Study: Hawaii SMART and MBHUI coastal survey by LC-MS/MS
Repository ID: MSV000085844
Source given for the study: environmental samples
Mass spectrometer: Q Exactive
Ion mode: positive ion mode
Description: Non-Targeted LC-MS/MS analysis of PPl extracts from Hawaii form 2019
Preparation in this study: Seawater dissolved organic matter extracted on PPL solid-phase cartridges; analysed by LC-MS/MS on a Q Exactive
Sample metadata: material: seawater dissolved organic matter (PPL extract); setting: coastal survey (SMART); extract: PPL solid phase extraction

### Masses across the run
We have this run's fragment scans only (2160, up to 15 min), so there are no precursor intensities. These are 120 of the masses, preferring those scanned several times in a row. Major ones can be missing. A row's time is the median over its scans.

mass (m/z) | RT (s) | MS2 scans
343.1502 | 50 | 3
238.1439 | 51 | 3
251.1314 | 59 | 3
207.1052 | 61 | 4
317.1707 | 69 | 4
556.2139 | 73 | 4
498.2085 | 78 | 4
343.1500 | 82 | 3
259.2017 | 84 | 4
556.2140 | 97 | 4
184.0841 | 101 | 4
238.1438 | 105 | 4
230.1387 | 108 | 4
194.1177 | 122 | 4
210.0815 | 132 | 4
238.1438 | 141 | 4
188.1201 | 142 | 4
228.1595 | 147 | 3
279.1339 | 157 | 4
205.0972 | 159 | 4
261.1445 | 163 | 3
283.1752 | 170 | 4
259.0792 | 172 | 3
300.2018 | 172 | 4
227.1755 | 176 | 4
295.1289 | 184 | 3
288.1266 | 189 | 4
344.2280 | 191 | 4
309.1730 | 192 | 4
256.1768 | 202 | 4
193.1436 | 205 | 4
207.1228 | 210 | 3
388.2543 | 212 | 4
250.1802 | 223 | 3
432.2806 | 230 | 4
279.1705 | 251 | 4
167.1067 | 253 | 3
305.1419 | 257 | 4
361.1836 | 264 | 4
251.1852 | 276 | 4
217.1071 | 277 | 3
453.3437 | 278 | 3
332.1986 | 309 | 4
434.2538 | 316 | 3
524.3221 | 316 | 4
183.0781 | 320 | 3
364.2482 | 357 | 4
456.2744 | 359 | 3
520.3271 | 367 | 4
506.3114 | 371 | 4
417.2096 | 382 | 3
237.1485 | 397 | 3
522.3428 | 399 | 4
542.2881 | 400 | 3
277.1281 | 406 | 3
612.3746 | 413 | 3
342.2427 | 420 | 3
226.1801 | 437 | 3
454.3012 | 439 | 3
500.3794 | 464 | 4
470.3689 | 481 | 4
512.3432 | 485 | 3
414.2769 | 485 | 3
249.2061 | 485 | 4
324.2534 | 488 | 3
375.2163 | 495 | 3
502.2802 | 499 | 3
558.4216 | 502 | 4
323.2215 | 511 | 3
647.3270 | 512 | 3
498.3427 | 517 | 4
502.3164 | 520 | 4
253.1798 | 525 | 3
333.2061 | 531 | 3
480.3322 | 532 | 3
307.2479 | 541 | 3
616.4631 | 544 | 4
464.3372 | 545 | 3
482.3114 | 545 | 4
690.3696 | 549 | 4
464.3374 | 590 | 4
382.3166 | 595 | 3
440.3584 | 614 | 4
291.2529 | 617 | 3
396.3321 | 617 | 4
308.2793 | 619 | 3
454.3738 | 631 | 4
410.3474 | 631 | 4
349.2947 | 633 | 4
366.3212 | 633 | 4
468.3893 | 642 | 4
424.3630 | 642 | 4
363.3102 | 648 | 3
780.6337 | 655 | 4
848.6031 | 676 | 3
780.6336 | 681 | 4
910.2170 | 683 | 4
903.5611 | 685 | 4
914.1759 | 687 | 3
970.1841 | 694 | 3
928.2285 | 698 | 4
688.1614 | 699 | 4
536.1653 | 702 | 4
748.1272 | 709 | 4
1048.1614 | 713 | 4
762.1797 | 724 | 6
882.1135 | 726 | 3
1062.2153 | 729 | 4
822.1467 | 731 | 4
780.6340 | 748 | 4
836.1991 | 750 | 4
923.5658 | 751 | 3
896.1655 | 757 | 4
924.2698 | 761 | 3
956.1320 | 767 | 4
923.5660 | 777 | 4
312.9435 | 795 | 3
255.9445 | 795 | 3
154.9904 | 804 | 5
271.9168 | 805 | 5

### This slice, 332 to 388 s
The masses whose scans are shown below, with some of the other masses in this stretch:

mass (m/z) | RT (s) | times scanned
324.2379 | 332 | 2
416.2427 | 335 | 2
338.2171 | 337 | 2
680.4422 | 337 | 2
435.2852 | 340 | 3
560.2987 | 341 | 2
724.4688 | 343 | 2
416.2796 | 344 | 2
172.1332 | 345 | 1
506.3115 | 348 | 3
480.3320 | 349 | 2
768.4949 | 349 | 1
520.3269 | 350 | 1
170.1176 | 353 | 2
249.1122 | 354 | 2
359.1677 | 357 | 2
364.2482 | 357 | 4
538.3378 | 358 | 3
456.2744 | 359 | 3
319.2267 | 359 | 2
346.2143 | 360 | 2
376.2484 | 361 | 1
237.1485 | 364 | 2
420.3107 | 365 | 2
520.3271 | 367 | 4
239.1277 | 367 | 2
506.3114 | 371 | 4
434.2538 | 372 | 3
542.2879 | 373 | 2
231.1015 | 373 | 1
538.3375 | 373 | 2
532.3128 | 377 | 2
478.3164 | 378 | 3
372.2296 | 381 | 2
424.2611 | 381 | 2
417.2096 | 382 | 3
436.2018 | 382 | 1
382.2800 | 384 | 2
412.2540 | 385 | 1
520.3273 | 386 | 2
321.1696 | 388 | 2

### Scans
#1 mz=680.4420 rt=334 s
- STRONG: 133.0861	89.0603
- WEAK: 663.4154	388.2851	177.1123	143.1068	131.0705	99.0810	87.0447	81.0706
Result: [M+NH4]+ of C30H62O15; a weak lead is OCCOCCOCCOCCOCCOCCOCCCCOCCOCCOCCOCCOCCOCCOCCO or something close to it.
Peak formulas, by exact mass: 81.0706 C6H9+; 87.0447 C4H7O2+; 89.0603 C4H9O2+; 99.0810 C6H11O+; 131.0705 C6H11O3+; 133.0861 C6H13O3+; 143.1068 C8H15O2+; 177.1123 C8H17O4+

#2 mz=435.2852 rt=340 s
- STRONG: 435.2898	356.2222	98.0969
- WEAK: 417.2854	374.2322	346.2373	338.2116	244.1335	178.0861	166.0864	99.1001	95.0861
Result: Formula candidates: C24H39N2O5+ 0.69. Under C24H39N2O5+: fragment formulas: 374.2322 C22H32NO4+, 356.2222 C22H30NO3+, 346.2373 C21H32NO3+, 338.2116 C22H28NO2+, 244.1335 C15H18NO2+, 178.0861 C10H12NO2+, 166.0864 C9H12NO2+, 98.0969 C6H12N+, 95.0861 C7H11+. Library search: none.

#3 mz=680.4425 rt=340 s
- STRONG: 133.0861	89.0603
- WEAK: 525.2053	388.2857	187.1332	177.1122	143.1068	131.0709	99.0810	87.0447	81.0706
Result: [M+NH4]+ of C30H62O15; a weak lead is OCCOCCOCCOCCOCCOCCOCCCCOCCOCCOCCOCCOCCOCCOCCO or something close to it. Likely class: Organooxygen compounds.
Peak formulas, by exact mass: 81.0706 C6H9+; 87.0447 C4H7O2+; 89.0603 C4H9O2+; 99.0810 C6H11O+; 131.0709 C6H11O3+; 133.0861 C6H13O3+; 143.1068 C8H15O2+; 177.1122 C8H17O4+; 187.1332 C10H19O3+

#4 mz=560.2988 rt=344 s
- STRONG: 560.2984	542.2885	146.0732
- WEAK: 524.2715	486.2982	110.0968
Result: Mass differences fit H2O to 542.2885. Formula candidates: C27H47NO9P+ 0.58; C29H47KNO7+ 0.21; C32H43NNaO6+ 0.19. Top candidate: [M+H]+ of C27H46NO9P. Under C27H47NO9P+: fragment formulas: 542.2885 C27H45NO8P+, 486.2982 C25H45NO6P+, 110.0968 C7H12N+. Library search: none.

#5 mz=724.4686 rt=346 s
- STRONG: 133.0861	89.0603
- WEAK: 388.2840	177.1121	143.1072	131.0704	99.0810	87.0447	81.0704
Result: Best ion formula, uncertain: C32H70NO16+.
Candidates for C32H66O16 [M+NH4]+, with the chance of each: OCCOCCOCCOCCOCCOCCOCCOCCCCOCCOCCOCCOCCOCCOCCOCCO (in silico): 0.11; CCOCCOCCOCCOCCOCCOCCOCCOCCOCCOCCOCCOCCOCCOCCOCCO: 0.04; something else: 0.85
Peak formulas, by exact mass: 81.0704 C6H9+; 87.0447 C4H7O2+; 89.0603 C4H9O2+; 99.0810 C6H11O+; 131.0704 C6H11O3+; 133.0861 C6H13O3+; 143.1072 C8H15O2+; 177.1121 C8H17O4+

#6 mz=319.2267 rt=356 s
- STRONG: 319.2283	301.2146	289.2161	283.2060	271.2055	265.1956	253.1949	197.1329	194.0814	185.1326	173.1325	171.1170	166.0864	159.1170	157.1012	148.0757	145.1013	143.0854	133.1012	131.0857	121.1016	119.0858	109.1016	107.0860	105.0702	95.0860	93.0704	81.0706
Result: Composition C20H31O3+; not identified further.
Candidates for C20H30O3 [M+H]+, with the chance of each: C=C1CC23CC(=O)C4C(CO)(CO)CCCC4(C)C2CCC1C3: 0.27; something else: 0.73
Peak formulas, by exact mass: 81.0706 C6H9+; 93.0704 C7H9+; 95.0860 C7H11+; 105.0702 C8H9+; 107.0860 C8H11+; 109.1016 C8H13+; 119.0858 C9H11+; 121.1016 C9H13+; 131.0857 C10H11+; 133.1012 C10H13+; 143.0854 C11H11+; 145.1013 C11H13+; 157.1012 C12H13+; 159.1170 C12H15+; 171.1170 C13H15+; 173.1325 C13H17+; 185.1326 C14H17+; 253.1949 C19H25+; 265.1956 C20H25+ (loss of 3 H2O); 271.2055 C19H27O+ (loss of CH4O2); 283.2060 C20H27O+ (loss of 2 H2O); 289.2161 C19H29O2+ (loss of CH2O); 319.2283 C20H31O3+ (precursor)

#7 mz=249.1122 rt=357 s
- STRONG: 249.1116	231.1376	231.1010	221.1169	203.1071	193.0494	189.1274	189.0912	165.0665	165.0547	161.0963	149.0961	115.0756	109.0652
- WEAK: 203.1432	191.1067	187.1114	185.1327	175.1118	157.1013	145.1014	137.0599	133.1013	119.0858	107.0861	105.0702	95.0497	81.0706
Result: Composition C14H17O4+; not identified further.
Peak formulas, by exact mass: 81.0706 C6H9+; 95.0497 C6H7O+; 105.0702 C8H9+; 107.0861 C8H11+; 109.0652 C7H9O+; 115.0756 C6H11O2+; 119.0858 C9H11+; 133.1013 C10H13+; 137.0599 C8H9O2+; 145.1014 C11H13+; 149.0961 C10H13O+; 157.1013 C12H13+ (loss of C2H4O4); 161.0963 C11H13O+ (loss of C3H4O3); 165.0547 C9H9O3+ (loss of C5H8O); 175.1118 C12H15O+ (loss of C2H2O3); 187.1114 C13H15O+ (loss of CH2O3); 189.0912 C12H13O2+ (loss of C2H4O2); 191.1067 C12H15O2+ (loss of C2H2O2); 193.0494 C10H9O4+ (loss of C4H8); 203.1071 C13H15O2+ (loss of CH2O2); 221.1169 C13H17O3+ (loss of CO); 249.1116 C14H17O4+ (precursor)

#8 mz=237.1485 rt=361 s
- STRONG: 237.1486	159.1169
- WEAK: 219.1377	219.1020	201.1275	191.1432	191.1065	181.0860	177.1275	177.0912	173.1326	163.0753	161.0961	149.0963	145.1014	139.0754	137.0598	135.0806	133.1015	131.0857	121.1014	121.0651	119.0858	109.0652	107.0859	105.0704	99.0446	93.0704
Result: C14H21O3+; most likely C14H20O3 as [M+H]+. No structure assigned.
Peak formulas, by exact mass: 93.0704 C7H9+; 99.0446 C5H7O2+; 105.0704 C8H9+; 107.0859 C8H11+; 109.0652 C7H9O+; 119.0858 C9H11+; 121.0651 C8H9O+; 121.1014 C9H13+; 131.0857 C10H11+; 133.1015 C10H13+; 135.0806 C9H11O+; 137.0598 C8H9O2+; 139.0754 C8H11O2+ (loss of C6H10O); 145.1014 C11H13+ (loss of C3H8O3); 149.0963 C10H13O+ (loss of C4H8O2); 159.1169 C12H15+ (loss of C2H6O3); 161.0961 C11H13O+ (loss of C3H8O2); 163.0753 C10H11O2+ (loss of C4H10O); 173.1326 C13H17+ (loss of CH2O2 + H2O); 177.0912 C11H13O2+ (loss of C3H8O); 177.1275 C12H17O+ (loss of C2H4O2); 181.0860 C10H13O3+ (loss of C4H8); 191.1065 C12H15O2+ (loss of C2H6O); 191.1432 C13H19O+ (loss of CH2O2); 201.1275 C14H17O+ (loss of 2 H2O); 219.1377 C14H19O2+ (loss of H2O); 237.1486 C14H21O3+ (precursor)

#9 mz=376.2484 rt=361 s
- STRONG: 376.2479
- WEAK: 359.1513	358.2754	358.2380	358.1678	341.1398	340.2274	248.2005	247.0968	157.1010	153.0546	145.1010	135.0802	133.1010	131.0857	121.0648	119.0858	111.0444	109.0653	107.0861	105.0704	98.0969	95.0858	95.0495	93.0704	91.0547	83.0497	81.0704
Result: C22H34NO4+; most likely C22H33NO4 as [M+H]+. No structure assigned.
Candidates for C22H33NO4 [M+H]+, with the chance of each: Neotuberostemonine, CCC1C2CCCCN3C(C4CC(C)C(=O)O4)CC(C4C(C)C(=O)OC14)C23: 0.14; something else: 0.86
Peak formulas, by exact mass: 81.0704 C6H9+; 83.0497 C5H7O+; 91.0547 C7H7+; 93.0704 C7H9+; 95.0495 C6H7O+; 95.0858 C7H11+; 98.0969 C6H12N+; 105.0704 C8H9+; 107.0861 C8H11+; 109.0653 C7H9O+; 111.0444 C6H7O2+; 119.0858 C9H11+; 121.0648 C8H9O+; 131.0857 C10H11+; 133.1010 C10H13+; 135.0802 C9H11O+; 145.1010 C11H13+; 153.0546 C8H9O3+; 157.1010 C12H13+; 247.0968 C14H15O4+; 248.2005 C16H26NO+; 340.2274 C22H30NO2+ (loss of 2 H2O); 358.2380 C22H32NO3+ (loss of H2O); 376.2479 C22H34NO4+ (precursor)

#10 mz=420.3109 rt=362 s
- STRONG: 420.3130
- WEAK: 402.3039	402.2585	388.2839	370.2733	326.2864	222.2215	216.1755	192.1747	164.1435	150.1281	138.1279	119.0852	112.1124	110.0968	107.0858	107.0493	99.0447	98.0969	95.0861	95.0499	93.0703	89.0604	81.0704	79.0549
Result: Composition C25H42NO4+; not identified further.
Peak formulas, by exact mass: 79.0549 C6H7+; 81.0704 C6H9+; 93.0703 C7H9+; 95.0499 C6H7O+; 95.0861 C7H11+; 98.0969 C6H12N+; 99.0447 C5H7O2+; 107.0493 C7H7O+; 107.0858 C8H11+; 110.0968 C7H12N+; 112.1124 C7H14N+; 119.0852 C9H11+; 138.1279 C9H16N+; 150.1281 C10H16N+; 164.1435 C11H18N+; 192.1747 C13H22N+; 216.1755 C15H22N+; 222.2215 C15H28N+; 420.3130 C25H42NO4+ (precursor)

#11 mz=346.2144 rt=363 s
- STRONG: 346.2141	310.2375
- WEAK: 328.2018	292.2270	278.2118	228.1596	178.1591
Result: Mass differences fit HCl to 310.2375. Formula candidates: C18H33ClNO3+ 0.16. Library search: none.

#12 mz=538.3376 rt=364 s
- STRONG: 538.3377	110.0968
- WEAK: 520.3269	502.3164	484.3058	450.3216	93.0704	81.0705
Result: Composition C29H48NO8+; not identified further.
Peak formulas, by exact mass: 81.0705 C6H9+; 93.0704 C7H9+; 110.0968 C7H12N+; 450.3216 C26H44NO5+ (loss of C3H4O3); 484.3058 C29H42NO5+ (loss of 3 H2O); 502.3164 C29H44NO6+ (loss of 2 H2O); 520.3269 C29H46NO7+ (loss of H2O); 538.3377 C29H48NO8+ (precursor)

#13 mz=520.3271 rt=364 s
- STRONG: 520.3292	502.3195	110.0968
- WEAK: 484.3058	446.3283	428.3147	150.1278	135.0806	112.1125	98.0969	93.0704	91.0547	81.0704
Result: Composition C29H46NO7+; not identified further.
Peak formulas, by exact mass: 81.0704 C6H9+; 91.0547 C7H7+; 93.0704 C7H9+; 98.0969 C6H12N+; 110.0968 C7H12N+; 112.1125 C7H14N+; 135.0806 C9H11O+; 150.1278 C10H16N+; 446.3283 C27H44NO4+ (loss of C2H2O3); 484.3058 C29H42NO5+ (loss of 2 H2O); 520.3292 C29H46NO7+ (precursor)

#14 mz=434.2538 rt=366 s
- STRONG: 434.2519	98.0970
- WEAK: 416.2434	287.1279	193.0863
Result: C24H36NO6+; most likely C24H35NO6 as [M+H]+. No structure assigned.
Peak formulas, by exact mass: 98.0970 C6H12N+; 193.0863 C11H13O3+; 287.1279 C17H19O4+; 416.2434 C24H34NO5+ (loss of H2O); 434.2519 C24H36NO6+ (precursor)

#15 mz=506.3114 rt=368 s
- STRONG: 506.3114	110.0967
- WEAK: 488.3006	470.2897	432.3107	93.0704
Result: Best ion formula, uncertain: C28H44NO7+.
Peak formulas, by exact mass: 93.0704 C7H9+; 110.0967 C7H12N+; 432.3107 C26H42NO4+ (loss of C2H2O3); 470.2897 C28H40NO5+ (loss of 2 H2O); 488.3006 C28H42NO6+ (loss of H2O); 506.3114 C28H44NO7+ (precursor)

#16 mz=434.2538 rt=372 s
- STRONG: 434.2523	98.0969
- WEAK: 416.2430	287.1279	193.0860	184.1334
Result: C24H36NO6+; most likely C24H35NO6 as [M+H]+. No structure assigned.
Peak formulas, by exact mass: 98.0969 C6H12N+; 184.1334 C10H18NO2+; 193.0860 C11H13O3+; 287.1279 C17H19O4+; 416.2430 C24H34NO5+ (loss of H2O); 434.2523 C24H36NO6+ (precursor)

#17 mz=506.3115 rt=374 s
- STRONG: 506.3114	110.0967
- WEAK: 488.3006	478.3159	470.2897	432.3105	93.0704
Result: Best ion formula, uncertain: C28H44NO7+.
Peak formulas, by exact mass: 93.0704 C7H9+; 110.0967 C7H12N+; 432.3105 C26H42NO4+ (loss of C2H2O3); 470.2897 C28H40NO5+ (loss of 2 H2O); 478.3159 C27H44NO6+ (loss of CO); 488.3006 C28H42NO6+ (loss of H2O); 506.3114 C28H44NO7+ (precursor)

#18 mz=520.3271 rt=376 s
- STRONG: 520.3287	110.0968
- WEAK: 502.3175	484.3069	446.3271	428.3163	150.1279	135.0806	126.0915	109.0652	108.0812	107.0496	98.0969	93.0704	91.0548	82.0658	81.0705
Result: Composition C29H46NO7+; not identified further.
Peak formulas, by exact mass: 81.0705 C6H9+; 82.0658 C5H8N+; 91.0548 C7H7+; 93.0704 C7H9+; 98.0969 C6H12N+; 107.0496 C7H7O+; 108.0812 C7H10N+; 109.0652 C7H9O+; 110.0968 C7H12N+; 126.0915 C7H12NO+; 135.0806 C9H11O+; 150.1279 C10H16N+; 428.3163 C27H42NO3+ (loss of C2H4O4); 446.3271 C27H44NO4+ (loss of C2H2O3); 484.3069 C29H42NO5+ (loss of 2 H2O); 502.3175 C29H44NO6+ (loss of H2O); 520.3287 C29H46NO7+ (precursor)

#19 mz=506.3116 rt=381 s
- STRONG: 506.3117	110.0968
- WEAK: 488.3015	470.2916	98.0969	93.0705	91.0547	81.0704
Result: Best ion formula, uncertain: C28H44NO7+.
Peak formulas, by exact mass: 81.0704 C6H9+; 91.0547 C7H7+; 93.0705 C7H9+; 98.0969 C6H12N+; 110.0968 C7H12N+; 470.2916 C28H40NO5+ (loss of 2 H2O); 488.3015 C28H42NO6+ (loss of H2O); 506.3117 C28H44NO7+ (precursor)

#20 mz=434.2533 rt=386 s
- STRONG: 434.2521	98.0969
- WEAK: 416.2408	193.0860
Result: Composition C24H36NO6+; not identified further.
Peak formulas, by exact mass: 98.0969 C6H12N+; 193.0860 C11H13O3+; 434.2521 C24H36NO6+ (precursor)

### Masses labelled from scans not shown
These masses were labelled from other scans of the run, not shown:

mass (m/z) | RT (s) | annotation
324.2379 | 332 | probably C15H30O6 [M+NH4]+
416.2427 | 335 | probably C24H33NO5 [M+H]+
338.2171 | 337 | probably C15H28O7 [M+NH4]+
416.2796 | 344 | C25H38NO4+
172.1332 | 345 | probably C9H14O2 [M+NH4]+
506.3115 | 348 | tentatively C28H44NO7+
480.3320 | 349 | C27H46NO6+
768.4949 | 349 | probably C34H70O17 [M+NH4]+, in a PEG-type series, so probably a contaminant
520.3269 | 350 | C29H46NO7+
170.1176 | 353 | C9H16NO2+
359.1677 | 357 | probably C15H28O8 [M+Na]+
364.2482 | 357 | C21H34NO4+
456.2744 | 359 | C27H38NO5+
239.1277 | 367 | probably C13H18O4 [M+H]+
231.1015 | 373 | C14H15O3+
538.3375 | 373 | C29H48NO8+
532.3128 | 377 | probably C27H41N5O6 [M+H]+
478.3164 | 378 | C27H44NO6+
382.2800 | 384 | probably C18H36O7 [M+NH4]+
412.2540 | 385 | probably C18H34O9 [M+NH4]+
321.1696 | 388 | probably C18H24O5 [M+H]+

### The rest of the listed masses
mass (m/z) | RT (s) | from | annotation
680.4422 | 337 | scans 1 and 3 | tentatively OCCOCCOCCOCCOCCOCCOCCCCOCCOCCOCCOCCOCCOCCOCCO or an isomer, C30H62O15 [M+NH4]+, usually a lab contaminant
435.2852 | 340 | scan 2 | not assigned
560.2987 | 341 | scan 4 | not assigned
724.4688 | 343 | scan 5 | tentatively C32H70NO16+, in a PEG-type series, so probably a contaminant
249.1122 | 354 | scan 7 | C14H17O4+
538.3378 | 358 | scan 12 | C29H48NO8+
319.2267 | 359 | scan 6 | C20H31O3+
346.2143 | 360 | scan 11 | not assigned
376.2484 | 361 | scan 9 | probably C22H33NO4 [M+H]+
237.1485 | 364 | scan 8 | probably C14H20O3 [M+H]+
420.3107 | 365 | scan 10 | C25H42NO4+
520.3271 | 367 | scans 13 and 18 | C29H46NO7+
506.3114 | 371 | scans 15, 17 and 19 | tentatively C28H44NO7+
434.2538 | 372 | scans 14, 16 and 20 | probably C24H35NO6 [M+H]+
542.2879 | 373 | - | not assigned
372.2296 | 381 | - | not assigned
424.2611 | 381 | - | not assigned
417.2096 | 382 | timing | probably [M+Na]+ of the molecule that gives 412.2540 (C18H34O9)
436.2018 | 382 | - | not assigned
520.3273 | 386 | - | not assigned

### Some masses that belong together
- At 385 s, 2 masses probably come from one molecule, C18H34O9: 412.2540 [M+NH4]+ and 417.2096 [M+Na]+.